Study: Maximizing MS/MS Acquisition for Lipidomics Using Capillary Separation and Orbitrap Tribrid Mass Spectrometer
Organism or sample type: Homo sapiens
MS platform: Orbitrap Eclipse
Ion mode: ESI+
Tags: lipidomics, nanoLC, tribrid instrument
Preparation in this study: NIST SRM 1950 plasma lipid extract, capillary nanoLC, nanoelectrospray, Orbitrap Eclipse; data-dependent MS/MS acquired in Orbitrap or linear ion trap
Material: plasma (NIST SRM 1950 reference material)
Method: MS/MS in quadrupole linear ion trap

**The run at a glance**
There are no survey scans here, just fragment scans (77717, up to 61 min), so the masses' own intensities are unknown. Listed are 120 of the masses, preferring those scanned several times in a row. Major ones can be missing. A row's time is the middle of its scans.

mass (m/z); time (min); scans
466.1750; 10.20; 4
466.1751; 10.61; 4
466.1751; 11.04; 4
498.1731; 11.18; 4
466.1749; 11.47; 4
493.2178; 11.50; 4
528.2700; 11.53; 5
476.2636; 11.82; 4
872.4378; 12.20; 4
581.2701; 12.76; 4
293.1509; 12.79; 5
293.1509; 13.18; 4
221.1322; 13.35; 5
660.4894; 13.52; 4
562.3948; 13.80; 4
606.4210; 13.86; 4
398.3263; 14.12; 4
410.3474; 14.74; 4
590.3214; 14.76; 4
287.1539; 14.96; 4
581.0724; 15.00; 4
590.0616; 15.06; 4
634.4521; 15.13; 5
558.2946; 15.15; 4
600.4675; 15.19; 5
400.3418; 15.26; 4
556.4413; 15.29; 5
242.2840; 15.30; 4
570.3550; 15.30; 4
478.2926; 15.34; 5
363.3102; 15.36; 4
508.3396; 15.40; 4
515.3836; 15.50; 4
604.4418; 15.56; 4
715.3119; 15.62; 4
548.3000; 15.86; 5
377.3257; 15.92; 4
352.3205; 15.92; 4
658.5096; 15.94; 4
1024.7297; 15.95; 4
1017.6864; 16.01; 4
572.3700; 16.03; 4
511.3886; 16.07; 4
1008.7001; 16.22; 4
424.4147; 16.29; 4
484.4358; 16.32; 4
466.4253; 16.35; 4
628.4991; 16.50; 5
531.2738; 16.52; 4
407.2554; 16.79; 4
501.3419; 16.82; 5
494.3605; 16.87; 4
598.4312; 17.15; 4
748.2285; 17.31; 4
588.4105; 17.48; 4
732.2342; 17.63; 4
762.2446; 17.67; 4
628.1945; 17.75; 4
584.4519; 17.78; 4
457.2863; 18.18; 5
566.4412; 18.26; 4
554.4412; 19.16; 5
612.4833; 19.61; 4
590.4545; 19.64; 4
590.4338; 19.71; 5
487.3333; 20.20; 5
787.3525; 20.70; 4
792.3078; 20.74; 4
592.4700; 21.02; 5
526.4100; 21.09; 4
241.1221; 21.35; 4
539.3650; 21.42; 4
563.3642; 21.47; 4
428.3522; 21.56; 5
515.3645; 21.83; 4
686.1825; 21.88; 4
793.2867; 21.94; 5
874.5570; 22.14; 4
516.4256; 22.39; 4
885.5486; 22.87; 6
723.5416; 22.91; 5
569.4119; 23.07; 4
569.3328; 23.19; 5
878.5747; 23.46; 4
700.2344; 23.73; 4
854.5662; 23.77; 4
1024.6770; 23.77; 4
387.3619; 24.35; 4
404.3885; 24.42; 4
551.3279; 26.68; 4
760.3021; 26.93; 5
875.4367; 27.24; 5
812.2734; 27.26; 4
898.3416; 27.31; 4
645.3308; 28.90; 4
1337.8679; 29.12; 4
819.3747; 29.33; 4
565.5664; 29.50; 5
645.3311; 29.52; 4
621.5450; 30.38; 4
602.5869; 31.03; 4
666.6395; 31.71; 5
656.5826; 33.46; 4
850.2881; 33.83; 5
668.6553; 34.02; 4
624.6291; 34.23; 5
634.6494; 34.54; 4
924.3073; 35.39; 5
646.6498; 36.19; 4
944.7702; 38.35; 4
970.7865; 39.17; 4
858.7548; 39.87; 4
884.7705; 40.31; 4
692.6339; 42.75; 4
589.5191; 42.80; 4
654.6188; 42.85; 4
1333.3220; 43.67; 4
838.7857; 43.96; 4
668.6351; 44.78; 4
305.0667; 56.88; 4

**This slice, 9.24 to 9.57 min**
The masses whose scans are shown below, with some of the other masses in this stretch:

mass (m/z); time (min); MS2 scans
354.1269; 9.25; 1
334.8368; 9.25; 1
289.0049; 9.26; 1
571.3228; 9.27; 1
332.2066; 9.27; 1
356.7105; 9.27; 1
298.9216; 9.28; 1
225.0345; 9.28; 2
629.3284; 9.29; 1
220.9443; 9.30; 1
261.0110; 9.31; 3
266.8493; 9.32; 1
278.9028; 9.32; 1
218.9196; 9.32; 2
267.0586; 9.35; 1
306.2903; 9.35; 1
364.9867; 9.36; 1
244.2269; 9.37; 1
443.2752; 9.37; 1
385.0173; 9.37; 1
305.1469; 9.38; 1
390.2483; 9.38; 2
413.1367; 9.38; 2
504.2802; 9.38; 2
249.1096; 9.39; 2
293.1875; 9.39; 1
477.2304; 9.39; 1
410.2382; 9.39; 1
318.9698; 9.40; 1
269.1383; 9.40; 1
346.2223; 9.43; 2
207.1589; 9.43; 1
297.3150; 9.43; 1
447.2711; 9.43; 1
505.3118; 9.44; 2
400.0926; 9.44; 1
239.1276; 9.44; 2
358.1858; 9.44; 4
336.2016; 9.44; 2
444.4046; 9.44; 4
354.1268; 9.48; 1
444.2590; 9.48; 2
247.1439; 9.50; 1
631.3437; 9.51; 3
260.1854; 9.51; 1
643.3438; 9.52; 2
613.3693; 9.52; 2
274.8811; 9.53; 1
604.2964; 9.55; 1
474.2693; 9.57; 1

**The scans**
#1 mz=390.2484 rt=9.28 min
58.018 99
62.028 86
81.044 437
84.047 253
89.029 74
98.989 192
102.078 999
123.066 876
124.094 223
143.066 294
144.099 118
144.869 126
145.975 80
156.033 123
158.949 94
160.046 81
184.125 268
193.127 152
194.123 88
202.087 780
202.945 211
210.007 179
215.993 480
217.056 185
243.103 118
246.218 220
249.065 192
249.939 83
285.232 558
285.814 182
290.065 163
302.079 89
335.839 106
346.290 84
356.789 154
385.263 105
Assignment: Unknown.

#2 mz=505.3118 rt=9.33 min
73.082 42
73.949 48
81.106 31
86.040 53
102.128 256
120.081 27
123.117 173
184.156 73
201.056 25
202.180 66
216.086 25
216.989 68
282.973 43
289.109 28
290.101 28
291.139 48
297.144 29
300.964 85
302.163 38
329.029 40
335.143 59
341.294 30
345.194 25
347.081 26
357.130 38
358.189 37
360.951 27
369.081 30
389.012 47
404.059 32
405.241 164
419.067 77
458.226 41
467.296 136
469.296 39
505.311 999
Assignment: No annotation.

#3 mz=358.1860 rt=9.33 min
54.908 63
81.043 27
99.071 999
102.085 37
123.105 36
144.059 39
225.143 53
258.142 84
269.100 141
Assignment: Best ion formula, uncertain: C17H28NO7+. A better scan would help confirm this. Much of the strong signal is not assigned to this ion.

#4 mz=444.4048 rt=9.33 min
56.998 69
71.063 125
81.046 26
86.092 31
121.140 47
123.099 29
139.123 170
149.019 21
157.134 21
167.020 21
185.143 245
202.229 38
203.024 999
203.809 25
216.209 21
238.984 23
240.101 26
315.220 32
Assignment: Best ion formula, uncertain: C26H54NO4+. Much of the strong signal is not assigned to this ion.

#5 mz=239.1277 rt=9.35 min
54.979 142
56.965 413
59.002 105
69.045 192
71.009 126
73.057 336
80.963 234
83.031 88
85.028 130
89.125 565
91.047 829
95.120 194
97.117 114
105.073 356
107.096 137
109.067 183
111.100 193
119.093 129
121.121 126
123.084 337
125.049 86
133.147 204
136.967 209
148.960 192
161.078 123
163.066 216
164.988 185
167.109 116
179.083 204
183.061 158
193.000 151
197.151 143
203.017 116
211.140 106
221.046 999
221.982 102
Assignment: Not annotated.

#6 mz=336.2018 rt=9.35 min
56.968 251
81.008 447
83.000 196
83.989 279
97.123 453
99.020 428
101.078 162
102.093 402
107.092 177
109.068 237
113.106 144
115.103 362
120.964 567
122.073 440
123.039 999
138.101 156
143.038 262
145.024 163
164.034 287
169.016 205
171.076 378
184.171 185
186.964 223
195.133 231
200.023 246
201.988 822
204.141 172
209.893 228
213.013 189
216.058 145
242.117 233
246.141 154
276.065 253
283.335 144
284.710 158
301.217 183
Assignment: Unknown.

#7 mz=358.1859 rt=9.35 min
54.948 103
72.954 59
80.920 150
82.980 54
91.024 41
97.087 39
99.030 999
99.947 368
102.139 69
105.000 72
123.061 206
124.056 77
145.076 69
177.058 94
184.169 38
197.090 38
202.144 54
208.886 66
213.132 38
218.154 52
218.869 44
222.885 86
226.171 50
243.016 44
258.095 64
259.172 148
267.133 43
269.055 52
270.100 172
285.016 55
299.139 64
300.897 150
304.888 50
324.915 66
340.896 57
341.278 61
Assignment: Best ion formula, uncertain: C17H28NO7+. A better scan would help confirm this. Much of the strong signal is not assigned to this ion.

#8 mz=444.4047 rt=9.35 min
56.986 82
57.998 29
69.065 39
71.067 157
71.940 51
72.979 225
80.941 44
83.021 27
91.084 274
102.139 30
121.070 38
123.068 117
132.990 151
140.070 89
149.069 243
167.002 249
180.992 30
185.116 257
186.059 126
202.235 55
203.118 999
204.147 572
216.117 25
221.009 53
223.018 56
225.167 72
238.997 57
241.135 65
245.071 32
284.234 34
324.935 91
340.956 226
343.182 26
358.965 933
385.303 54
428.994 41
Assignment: Best ion formula, uncertain: C26H54NO4+. Much of the strong signal is not assigned to this ion.

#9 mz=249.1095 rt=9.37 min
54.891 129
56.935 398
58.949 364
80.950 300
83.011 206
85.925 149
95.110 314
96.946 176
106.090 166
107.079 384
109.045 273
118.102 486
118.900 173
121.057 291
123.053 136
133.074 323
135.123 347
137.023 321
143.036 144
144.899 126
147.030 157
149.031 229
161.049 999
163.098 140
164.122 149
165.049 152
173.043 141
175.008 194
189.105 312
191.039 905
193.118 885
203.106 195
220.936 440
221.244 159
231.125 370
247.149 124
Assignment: Composition C12H18NaO4+; not identified further. This ion alone may not settle the call.

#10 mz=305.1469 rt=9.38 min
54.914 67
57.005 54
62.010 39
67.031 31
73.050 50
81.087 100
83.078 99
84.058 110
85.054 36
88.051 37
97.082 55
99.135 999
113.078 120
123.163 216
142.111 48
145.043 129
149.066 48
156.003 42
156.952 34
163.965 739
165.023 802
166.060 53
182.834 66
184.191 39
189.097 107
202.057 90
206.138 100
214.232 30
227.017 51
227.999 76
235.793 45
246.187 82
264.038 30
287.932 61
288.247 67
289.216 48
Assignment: Best ion formula, uncertain: C14H22N2NaO4+. A better scan would help confirm this. Much of the strong signal is not assigned to this ion.

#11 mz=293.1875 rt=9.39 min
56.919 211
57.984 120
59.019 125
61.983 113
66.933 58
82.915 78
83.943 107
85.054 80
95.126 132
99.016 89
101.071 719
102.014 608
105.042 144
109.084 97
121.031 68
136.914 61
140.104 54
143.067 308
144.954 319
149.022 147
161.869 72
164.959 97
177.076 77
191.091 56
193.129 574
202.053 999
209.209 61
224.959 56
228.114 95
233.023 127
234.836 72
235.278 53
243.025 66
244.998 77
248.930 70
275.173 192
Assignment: Unassigned.

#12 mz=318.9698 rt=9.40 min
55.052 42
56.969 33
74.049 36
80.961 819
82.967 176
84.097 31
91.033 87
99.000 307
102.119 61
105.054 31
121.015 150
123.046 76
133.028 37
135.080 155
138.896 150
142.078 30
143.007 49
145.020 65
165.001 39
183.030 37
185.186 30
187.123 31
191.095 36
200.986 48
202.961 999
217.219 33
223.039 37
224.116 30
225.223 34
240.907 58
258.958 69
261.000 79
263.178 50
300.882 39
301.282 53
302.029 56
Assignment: Likely inorganic or metal-containing ion. A better scan would help confirm this.

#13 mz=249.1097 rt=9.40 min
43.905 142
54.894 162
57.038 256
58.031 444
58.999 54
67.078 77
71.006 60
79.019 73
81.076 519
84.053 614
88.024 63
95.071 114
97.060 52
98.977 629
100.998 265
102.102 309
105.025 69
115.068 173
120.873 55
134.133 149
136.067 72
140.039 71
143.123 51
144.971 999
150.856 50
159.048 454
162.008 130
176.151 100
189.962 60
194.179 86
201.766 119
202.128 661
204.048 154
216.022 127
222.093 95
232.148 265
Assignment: Composition C12H18NaO4+; not identified further. This ion alone may not settle the call. Much of the strong signal is not assigned to this ion.

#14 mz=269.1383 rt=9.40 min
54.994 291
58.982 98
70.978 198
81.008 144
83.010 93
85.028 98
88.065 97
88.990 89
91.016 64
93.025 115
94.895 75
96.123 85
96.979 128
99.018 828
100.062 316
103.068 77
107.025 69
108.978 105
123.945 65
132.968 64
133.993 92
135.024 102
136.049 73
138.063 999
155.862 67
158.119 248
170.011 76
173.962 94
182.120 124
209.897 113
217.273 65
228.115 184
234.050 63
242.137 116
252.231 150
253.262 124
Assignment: No confident match or formula.

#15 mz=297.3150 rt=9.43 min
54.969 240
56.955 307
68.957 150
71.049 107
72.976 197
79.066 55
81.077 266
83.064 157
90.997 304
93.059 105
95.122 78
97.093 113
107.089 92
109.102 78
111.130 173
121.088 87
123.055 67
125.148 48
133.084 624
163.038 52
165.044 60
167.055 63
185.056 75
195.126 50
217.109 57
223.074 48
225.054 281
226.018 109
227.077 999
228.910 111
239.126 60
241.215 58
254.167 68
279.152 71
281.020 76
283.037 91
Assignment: No confident match or formula.

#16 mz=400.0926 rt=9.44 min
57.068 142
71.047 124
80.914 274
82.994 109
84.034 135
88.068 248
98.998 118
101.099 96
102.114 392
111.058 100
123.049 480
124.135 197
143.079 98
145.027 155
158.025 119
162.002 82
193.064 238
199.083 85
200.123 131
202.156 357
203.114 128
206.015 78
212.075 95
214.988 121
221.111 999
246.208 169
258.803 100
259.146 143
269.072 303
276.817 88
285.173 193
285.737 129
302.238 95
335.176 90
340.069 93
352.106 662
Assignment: Unknown.

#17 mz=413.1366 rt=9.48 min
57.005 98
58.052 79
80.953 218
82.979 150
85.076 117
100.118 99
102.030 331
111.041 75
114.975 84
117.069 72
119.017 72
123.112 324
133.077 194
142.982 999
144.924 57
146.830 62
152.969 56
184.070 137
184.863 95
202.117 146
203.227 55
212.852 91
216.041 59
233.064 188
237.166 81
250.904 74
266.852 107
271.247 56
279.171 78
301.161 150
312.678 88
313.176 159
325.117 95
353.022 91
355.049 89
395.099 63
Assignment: Unassigned.

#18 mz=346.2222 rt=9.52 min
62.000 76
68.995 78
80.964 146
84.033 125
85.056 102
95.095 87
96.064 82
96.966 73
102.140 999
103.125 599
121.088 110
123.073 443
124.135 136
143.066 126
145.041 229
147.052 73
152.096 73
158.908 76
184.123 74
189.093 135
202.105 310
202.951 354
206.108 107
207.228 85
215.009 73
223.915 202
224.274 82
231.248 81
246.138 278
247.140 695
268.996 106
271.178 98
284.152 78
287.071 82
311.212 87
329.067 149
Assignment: Unassigned.

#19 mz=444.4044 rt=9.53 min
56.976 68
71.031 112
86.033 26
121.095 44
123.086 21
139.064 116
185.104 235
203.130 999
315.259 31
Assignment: Composition C26H54NO4+; not identified further. A better scan would help confirm this.

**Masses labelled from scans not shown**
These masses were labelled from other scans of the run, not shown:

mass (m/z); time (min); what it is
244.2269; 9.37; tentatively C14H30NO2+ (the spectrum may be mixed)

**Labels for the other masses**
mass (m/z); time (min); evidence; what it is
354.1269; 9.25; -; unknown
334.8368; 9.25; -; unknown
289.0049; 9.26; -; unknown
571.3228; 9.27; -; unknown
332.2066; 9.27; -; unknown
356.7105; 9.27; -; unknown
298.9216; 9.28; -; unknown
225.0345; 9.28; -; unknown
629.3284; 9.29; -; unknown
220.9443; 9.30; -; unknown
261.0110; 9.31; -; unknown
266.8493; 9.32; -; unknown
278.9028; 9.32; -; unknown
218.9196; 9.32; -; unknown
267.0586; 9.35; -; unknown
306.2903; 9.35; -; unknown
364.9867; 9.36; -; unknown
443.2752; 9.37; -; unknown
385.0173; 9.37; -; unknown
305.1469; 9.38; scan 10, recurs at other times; tentatively C14H22N2NaO4+ (the spectrum may be mixed) (perhaps background, or a peak's tail)
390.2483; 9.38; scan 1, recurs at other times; unknown (perhaps background, or a peak's tail)
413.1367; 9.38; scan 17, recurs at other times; unknown (perhaps background, or a peak's tail)
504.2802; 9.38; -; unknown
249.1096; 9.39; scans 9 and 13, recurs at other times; probably C12H18NaO4+ (perhaps background, or a peak's tail)
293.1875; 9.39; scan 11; unknown
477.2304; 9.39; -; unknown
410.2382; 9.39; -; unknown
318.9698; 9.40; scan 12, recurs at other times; probably an inorganic or metal-containing ion (perhaps background, or a peak's tail)
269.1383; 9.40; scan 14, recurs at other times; unknown (perhaps background, or a peak's tail)
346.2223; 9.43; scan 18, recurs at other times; unknown (perhaps background, or a peak's tail)
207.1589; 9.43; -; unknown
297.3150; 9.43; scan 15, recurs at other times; unknown (perhaps background, or a peak's tail)
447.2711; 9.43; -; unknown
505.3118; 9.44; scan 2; unknown
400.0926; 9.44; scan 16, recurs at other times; unknown (perhaps background, or a peak's tail)
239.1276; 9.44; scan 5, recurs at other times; unknown (perhaps background, or a peak's tail)
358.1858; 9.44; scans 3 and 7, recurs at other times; tentatively C17H28NO7+ (the spectrum may be mixed) (perhaps background, or a peak's tail)
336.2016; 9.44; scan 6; unknown
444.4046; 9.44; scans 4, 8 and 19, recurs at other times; tentatively C26H54NO4+ (the spectrum may be mixed) (perhaps background, or a peak's tail)
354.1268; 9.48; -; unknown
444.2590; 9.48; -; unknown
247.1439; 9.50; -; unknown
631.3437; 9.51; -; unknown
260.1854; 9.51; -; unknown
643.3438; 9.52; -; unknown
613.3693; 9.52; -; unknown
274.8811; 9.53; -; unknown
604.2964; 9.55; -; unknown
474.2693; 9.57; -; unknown